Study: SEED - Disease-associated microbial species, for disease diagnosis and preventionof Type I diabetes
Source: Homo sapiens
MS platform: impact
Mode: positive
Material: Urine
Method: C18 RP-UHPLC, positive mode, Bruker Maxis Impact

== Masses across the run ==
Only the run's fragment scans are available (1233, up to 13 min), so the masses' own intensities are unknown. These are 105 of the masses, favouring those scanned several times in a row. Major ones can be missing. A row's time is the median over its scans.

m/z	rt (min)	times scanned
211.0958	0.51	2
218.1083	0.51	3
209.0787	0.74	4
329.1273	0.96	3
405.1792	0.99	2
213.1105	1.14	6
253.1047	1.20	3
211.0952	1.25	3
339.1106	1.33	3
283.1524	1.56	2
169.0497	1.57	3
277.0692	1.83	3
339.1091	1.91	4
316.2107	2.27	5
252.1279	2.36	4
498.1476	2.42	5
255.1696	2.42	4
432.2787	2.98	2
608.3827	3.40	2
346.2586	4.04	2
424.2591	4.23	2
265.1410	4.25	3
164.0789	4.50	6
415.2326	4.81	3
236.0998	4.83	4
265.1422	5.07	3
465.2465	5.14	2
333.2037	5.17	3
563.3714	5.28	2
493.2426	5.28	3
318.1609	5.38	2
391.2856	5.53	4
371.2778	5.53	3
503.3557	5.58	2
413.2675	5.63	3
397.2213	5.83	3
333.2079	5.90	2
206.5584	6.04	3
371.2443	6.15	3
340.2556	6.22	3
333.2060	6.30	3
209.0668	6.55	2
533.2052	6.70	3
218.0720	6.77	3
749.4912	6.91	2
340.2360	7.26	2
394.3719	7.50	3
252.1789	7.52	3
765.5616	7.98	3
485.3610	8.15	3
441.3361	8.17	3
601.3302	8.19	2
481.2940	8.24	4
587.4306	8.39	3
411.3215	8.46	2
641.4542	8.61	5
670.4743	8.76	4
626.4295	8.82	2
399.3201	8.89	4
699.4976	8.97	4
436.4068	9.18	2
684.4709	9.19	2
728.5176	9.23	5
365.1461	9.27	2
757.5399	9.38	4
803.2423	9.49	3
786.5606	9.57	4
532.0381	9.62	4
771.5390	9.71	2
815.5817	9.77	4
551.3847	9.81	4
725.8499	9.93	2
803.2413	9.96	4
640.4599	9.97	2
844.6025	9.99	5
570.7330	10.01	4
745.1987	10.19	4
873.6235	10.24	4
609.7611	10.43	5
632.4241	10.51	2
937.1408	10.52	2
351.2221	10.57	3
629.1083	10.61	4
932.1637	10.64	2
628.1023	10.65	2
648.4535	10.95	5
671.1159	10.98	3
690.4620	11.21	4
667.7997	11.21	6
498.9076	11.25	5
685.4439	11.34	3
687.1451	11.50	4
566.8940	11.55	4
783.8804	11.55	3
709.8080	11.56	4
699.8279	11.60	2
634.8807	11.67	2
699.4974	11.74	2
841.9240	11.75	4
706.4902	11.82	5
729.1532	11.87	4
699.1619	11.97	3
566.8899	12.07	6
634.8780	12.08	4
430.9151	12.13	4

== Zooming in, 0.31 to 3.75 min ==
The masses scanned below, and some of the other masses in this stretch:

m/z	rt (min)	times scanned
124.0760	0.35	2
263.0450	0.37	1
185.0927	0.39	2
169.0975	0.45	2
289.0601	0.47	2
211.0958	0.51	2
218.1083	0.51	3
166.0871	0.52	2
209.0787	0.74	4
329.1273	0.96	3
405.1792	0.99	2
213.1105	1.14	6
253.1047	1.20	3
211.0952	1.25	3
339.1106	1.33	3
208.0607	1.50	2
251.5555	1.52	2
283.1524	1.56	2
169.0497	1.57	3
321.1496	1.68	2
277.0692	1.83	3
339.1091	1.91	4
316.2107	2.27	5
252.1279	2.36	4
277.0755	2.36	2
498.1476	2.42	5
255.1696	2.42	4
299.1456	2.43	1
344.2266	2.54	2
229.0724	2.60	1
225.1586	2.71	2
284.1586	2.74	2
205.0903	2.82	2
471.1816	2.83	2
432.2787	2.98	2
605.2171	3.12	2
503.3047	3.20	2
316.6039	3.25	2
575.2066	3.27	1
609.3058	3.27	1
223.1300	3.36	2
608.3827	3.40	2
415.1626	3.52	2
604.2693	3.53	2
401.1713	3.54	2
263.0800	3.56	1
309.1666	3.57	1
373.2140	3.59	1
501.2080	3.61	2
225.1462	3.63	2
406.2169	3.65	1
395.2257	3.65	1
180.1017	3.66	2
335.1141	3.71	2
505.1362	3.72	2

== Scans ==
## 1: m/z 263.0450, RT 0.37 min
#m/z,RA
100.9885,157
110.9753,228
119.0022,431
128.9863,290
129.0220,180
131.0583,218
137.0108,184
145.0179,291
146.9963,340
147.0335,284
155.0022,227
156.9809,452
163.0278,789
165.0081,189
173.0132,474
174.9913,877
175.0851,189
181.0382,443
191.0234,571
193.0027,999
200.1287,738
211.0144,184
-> Reads as calcium adduct ion (CaC11H13NO4+).

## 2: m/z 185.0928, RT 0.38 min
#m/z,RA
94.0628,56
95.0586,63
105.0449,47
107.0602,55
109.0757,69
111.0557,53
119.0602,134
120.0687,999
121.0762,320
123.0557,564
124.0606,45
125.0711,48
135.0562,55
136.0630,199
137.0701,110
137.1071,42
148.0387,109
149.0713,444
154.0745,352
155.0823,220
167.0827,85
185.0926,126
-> C8H13N2O3+; most likely C8H12N2O3 as [M+H]+. No structure assigned.
Peaks:
- 95.0586 C5H7N2+ (C3H6O3 lost)
- 105.0449 C6H5N2+
- 107.0602 C6H7N2+ (C2H6O3 lost)
- 109.0757 C6H9N2+ (C2H4O3 lost)
- 111.0557 C5H7N2O+ (C3H6O2 lost)
- 119.0602 C7H7N2+
- 121.0762 C7H9N2+ (CH2O2 + H2O lost)
- 123.0557 C6H7N2O+ (C2H6O2 lost)
- 125.0711 C6H9N2O+ (C2H4O2 lost)
- 135.0562 C7H7N2O+
- 137.0701 C7H9N2O+ (CH4O2 lost)
- 149.0713 C8H9N2O+ (2 H2O lost)
- 155.0823 C7H11N2O2+ (CH2O lost)
- 167.0827 C8H11N2O2+ (H2O lost)
- 185.0926 C8H13N2O3+ precursor

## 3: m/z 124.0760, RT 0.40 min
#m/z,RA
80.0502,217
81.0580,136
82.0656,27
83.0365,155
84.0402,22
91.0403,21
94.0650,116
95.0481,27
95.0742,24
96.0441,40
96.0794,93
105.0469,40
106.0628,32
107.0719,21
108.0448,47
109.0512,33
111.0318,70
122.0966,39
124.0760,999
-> C7H10NO+; most likely C7H9NO as [M+H]+. No structure assigned. Likely class: Pyridines and derivatives.
Peaks:
- 80.0502 C5H6N+ (C2H4O lost)
- 82.0656 C5H8N+ (C2H2O lost)
- 94.0650 C6H8N+ (CH2O lost)
- 95.0481 C6H7O+ (CH3N lost)
- 96.0441 C5H6NO+ (C2H4 lost)
- 96.0794 C6H10N+ (CO lost)
- 108.0448 C6H6NO+ (CH4 lost)
- 124.0760 C7H10NO+ precursor

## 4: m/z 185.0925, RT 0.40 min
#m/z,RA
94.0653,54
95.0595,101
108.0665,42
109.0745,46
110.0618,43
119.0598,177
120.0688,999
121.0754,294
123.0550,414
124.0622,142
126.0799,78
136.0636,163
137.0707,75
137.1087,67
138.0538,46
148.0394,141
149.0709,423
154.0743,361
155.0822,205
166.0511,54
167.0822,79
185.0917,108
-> C8H13N2O3+; most likely C8H12N2O3 as [M+H]+. No structure assigned.
Peaks:
- 94.0653 C6H8N+ (C2H5NO3 lost)
- 95.0595 C5H7N2+ (C3H6O3 lost)
- 108.0665 C3H10NO3+ (C5H3N lost)
- 109.0745 C6H9N2+ (C2H4O3 lost)
- 110.0618 C6H8NO+ (C2H5NO2 lost)
- 119.0598 C7H7N2+
- 121.0754 C7H9N2+ (CH2O2 + H2O lost)
- 123.0550 C6H7N2O+ (C2H6O2 lost)
- 137.0707 C7H9N2O+ (CH4O2 lost)
- 138.0538 C7H8NO2+ (CH5NO lost)
- 149.0709 C8H9N2O+ (2 H2O lost)
- 155.0822 C7H11N2O2+ (CH2O lost)
- 167.0822 C8H11N2O2+ (H2O lost)
- 185.0917 C8H13N2O3+ precursor

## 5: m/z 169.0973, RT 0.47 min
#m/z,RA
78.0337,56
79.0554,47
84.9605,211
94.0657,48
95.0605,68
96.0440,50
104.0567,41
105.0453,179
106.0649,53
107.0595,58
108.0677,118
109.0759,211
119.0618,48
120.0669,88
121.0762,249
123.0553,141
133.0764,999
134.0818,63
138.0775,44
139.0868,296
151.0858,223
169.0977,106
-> C8H13N2O2+; most likely C8H12N2O2 as [M+H]+. No structure assigned.
Chance of each structure for C8H12N2O2 [M+H]+:
- 2-[5-(2-hydroxyethyl)pyrazin-2-yl]ethanol, OCCc1cnc(CCO)cn1: 0.42
- 2-[6-(2-hydroxyethyl)pyrazin-2-yl]ethanol, OCCc1cncc(CCO)n1: 0.24
- 2-[3-(2-hydroxyethyl)pyrazin-2-yl]ethanol, OCCc1nccnc1CCO: 0.07
- not listed: 0.27
Peaks:
- 78.0337 C5H4N+ (C3H9NO2 lost)
- 79.0554 C6H7+ (C2H6N2O2 lost)
- 94.0657 C6H8N+ (C2H5NO2 lost)
- 95.0605 C5H7N2+ (C3H6O2 lost)
- 96.0440 C5H6NO+ (C3H7NO lost)
- 105.0453 C6H5N2+
- 106.0649 C7H8N+ (CH5NO2 lost)
- 107.0595 C6H7N2+ (C2H6O2 lost)
- 109.0759 C6H9N2+ (C2H4O2 lost)
- 119.0618 C7H7N2+
- 121.0762 C7H9N2+ (CH4O2 lost)
- 123.0553 C6H7N2O+ (C2H6O lost)
- 133.0764 C8H9N2+ (2 H2O lost)
- 139.0868 C7H11N2O+ (CH2O lost)
- 151.0858 C8H11N2O+ (H2O lost)
- 169.0977 C8H13N2O2+ precursor

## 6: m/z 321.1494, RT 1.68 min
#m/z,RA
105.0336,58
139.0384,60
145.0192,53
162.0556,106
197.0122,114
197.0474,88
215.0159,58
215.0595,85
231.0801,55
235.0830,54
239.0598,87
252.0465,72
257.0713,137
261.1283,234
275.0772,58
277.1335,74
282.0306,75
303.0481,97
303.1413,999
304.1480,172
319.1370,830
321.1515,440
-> Precursor loses H2O to 303.1413, C2H4O2 to 261.1283.

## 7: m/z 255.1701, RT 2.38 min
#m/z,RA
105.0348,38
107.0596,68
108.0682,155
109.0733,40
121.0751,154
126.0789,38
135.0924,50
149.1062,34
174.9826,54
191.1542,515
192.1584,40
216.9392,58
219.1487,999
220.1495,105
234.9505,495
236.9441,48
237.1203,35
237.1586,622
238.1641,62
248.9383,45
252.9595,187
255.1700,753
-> C13H23N2O3+; most likely C13H22N2O3 as [M+H]+. No structure assigned. Likely class: Hydroxy acids and derivatives.
Peaks:
- 107.0596 C6H7N2+
- 121.0751 C7H9N2+
- 135.0924 C8H11N2+
- 191.1542 C12H19N2+ (CH2O2 + H2O lost)
- 219.1487 C13H19N2O+ (2 H2O lost)
- 237.1586 C13H21N2O2+ (H2O lost)
- 255.1700 C13H23N2O3+ precursor

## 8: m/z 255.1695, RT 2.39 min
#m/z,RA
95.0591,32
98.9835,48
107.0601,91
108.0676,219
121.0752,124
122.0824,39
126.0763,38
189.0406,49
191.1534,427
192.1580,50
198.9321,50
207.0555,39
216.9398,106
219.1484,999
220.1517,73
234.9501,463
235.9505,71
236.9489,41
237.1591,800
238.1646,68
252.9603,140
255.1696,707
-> C13H23N2O3+; most likely C13H22N2O3 as [M+H]+. No structure assigned. Likely class: Hydroxy acids and derivatives.
Peaks:
- 107.0601 C6H7N2+
- 121.0752 C7H9N2+
- 191.1534 C12H19N2+ (CH2O2 + H2O lost)
- 219.1484 C13H19N2O+ (2 H2O lost)
- 237.1591 C13H21N2O2+ (H2O lost)
- 255.1696 C13H23N2O3+ precursor

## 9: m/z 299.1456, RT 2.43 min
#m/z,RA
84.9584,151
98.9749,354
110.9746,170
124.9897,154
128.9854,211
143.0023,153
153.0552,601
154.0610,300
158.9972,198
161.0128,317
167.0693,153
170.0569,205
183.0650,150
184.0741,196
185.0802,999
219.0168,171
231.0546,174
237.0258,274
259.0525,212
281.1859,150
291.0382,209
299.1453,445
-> Not annotated.

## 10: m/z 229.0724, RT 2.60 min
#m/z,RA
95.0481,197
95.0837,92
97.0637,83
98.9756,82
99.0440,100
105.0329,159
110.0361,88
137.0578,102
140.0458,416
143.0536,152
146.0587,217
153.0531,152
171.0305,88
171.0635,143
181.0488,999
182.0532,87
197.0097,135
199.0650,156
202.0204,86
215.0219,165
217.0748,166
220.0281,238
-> Tentative formulas, best first: C10H13O6+, score 0.40.

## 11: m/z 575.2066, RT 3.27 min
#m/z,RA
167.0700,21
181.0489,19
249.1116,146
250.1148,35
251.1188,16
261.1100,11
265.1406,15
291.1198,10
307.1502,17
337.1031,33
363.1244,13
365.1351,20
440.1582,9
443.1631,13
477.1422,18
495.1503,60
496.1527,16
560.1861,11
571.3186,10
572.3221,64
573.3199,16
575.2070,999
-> Likely Lyoniside, COc1cc(C2c3c(cc(OC)c(O)c3OC)CC(CO)C2COC2OCC(O)C(O)C2O)cc(OC)c1O or a close isomer (C27H36O12, [M+Na]+).
Chance of each structure for C27H36O12 [M+Na]+:
- Lyoniside, COc1cc(C2c3c(cc(OC)c(O)c3OC)CC(CO)C2COC2OCC(O)C(O)C2O)cc(OC)c1O: 0.48
- COc1cc(C2c3c(cc(OC)c(OC4OCC(O)C(O)C4O)c3OC)CC(CO)C2CO)cc(OC)c1O: 0.12
- not listed: 0.40
Peaks:
- 337.1031 C18H18NaO5+
- 365.1351 C20H22NaO5+
- 443.1631 C22H28NaO8+
- 575.2070 C27H36NaO12+ precursor

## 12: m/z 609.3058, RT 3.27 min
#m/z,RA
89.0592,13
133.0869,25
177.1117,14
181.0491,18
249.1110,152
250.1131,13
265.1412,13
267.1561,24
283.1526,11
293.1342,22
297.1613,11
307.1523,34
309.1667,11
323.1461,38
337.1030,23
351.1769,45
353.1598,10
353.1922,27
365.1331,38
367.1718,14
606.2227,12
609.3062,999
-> C26H50NaO14+; most likely C26H50O14 as [M+Na]+. No structure assigned. This ion alone may not settle the call.
Peaks:
- 89.0592 C4H9O2+
- 133.0869 C6H13O3+
- 177.1117 C8H17O4+
- 267.1561 C13H24NaO4+
- 353.1922 C17H30NaO6+
- 365.1331 C11H25O13+
- 609.3062 C26H50NaO14+ precursor

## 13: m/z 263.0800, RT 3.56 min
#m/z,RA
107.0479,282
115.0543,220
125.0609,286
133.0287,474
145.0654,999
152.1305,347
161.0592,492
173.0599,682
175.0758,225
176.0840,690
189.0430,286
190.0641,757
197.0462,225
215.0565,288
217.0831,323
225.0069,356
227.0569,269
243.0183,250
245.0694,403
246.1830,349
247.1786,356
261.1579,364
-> Precursor loses H2O to 245.0694, 2 H2O to 227.0569. Tentative formulas, best first: C9H16N2O5P+, score 0.17.

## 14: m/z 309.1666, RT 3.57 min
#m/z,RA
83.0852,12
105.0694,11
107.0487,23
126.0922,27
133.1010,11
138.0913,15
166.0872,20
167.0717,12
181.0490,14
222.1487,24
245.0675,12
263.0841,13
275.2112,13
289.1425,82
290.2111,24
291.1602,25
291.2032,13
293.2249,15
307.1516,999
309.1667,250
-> C15H26NaO5+; most likely C15H26O5 as [M+Na]+. No structure assigned.

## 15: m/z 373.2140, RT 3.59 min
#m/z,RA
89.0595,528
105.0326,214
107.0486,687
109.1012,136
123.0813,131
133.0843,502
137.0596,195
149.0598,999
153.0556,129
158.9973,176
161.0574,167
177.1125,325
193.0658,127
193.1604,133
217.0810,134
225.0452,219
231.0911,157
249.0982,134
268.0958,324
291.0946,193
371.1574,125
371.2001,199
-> Fragments with one fitting formula: 89.0595 C4H9O2+.

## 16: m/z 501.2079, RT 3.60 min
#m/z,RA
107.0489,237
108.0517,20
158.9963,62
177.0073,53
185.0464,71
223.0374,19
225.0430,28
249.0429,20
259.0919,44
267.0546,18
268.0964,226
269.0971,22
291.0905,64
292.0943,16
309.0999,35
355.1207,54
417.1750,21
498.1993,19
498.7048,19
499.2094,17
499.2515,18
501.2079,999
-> Tentatively OCC1OC(OC(CCc2ccc(O)cc2)CC(O)CCc2ccc(O)cc2)C(O)C(O)C1O or a related isomer (C25H34O9, [M+Na]+).
Peaks:
- 107.0489 C7H7O+
- 185.0464 C8H9O5+
- 259.0919 C13H16NaO4+
- 309.0999 C15H17O7+
- 501.2079 C25H34NaO9+ precursor

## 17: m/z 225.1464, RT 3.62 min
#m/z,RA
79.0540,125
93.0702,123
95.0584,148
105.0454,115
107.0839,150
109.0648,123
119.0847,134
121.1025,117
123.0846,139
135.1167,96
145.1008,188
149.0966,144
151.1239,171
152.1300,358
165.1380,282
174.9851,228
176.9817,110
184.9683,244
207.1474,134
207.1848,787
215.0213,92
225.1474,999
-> Ion formula probably C13H21O3+. This scan alone may not settle the call. Some main peaks are unassigned, so the spectrum may be mixed.

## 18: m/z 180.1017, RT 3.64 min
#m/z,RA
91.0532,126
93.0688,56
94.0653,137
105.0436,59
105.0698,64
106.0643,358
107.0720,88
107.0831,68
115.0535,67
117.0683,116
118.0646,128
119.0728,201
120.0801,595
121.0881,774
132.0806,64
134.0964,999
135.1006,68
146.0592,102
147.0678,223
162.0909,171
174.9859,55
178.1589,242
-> C10H14NO2+; most likely C10H13NO2 as [M+H]+. No structure assigned. This scan alone may not settle the call.
Peaks:
- 91.0532 C7H7+ (C3H7NO2 lost)
- 93.0688 C7H9+ (C3H5NO2 lost)
- 94.0653 C6H8N+ (C4H6O2 lost)
- 105.0698 C8H9+ (C2H5NO2 lost)
- 106.0643 C7H8N+ (C3H6O2 lost)
- 115.0535 C9H7+
- 117.0683 C9H9+ (CH5NO2 lost)
- 118.0646 C8H8N+ (C2H6O2 lost)
- 120.0801 C8H10N+ (C2H4O2 lost)
- 132.0806 C9H10N+ (CH4O2 lost)
- 134.0964 C9H12N+ (CH2O2 lost)
- 146.0592 C9H8NO+
- 162.0909 C10H12NO+ (H2O lost)

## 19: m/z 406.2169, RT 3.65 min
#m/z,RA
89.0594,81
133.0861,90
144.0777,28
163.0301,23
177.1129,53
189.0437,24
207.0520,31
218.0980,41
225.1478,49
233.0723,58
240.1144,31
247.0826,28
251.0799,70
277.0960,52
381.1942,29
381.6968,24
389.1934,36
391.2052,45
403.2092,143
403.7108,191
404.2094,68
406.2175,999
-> Precursor loses NH3 to 389.1934. Fragments with one fitting formula: 89.0594 C4H9O2+.

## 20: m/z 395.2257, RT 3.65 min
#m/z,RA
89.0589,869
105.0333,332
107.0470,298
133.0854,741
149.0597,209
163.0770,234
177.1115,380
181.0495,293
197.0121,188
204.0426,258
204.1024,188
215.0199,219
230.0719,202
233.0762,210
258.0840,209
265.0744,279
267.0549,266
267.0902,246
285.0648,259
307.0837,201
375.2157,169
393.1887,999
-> Fragments with one fitting formula: 89.0589 C4H9O2+.

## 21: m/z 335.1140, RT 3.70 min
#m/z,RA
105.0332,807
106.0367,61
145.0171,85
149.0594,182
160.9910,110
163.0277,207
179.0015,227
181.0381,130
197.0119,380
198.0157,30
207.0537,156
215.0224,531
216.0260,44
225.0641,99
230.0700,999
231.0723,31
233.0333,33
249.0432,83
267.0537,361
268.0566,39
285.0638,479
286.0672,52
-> Reads as metal adduct ion.

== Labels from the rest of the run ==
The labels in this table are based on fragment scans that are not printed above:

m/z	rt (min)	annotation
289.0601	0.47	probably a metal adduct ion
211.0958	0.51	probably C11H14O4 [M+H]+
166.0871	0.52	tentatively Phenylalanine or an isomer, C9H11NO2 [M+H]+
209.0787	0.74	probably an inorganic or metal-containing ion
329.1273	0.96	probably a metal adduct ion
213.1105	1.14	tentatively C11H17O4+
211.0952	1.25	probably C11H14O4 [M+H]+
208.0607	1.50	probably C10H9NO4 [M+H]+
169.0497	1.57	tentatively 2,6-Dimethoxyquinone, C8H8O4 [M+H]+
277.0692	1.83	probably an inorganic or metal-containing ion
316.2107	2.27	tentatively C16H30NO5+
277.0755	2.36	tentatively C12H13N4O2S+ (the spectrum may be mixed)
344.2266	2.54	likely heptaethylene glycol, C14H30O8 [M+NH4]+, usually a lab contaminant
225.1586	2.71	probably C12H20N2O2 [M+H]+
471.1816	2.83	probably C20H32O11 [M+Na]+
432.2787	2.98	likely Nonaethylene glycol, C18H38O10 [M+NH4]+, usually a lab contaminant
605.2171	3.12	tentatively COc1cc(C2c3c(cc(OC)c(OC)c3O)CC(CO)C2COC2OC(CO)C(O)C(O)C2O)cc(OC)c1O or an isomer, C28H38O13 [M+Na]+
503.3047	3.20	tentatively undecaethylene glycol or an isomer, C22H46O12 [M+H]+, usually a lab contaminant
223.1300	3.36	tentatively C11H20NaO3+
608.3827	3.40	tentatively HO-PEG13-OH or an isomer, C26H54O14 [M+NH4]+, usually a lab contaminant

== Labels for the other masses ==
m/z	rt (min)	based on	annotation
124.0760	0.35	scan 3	probably C7H9NO [M+H]+
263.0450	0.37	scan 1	probably a calcium adduct ion
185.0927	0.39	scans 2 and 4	probably C8H12N2O3 [M+H]+
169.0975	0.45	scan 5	probably C8H12N2O2 [M+H]+
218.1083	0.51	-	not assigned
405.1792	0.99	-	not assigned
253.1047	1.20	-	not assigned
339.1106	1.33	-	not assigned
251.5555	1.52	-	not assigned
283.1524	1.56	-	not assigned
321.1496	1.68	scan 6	not assigned
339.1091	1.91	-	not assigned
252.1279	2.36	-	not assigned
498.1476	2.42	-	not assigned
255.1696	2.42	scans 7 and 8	probably C13H22N2O3 [M+H]+
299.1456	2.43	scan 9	not assigned
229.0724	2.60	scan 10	not assigned
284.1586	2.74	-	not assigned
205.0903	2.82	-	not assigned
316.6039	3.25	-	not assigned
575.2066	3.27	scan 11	likely Lyoniside or an isomer, C27H36O12 [M+Na]+
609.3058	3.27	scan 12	probably C26H50O14 [M+Na]+
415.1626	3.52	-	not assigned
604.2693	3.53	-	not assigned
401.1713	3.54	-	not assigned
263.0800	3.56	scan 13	not assigned
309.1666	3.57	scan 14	probably C15H26O5 [M+Na]+
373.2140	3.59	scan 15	not assigned
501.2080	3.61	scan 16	tentatively OCC1OC(OC(CCc2ccc(O)cc2)CC(O)CCc2ccc(O)cc2)C(O)C(O)C1O or an isomer, C25H34O9 [M+Na]+
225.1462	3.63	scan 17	tentatively C13H21O3+ (the spectrum may be mixed)
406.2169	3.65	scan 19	not assigned
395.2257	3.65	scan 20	not assigned
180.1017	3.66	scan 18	probably C10H13NO2 [M+H]+
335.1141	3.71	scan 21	probably a metal adduct ion
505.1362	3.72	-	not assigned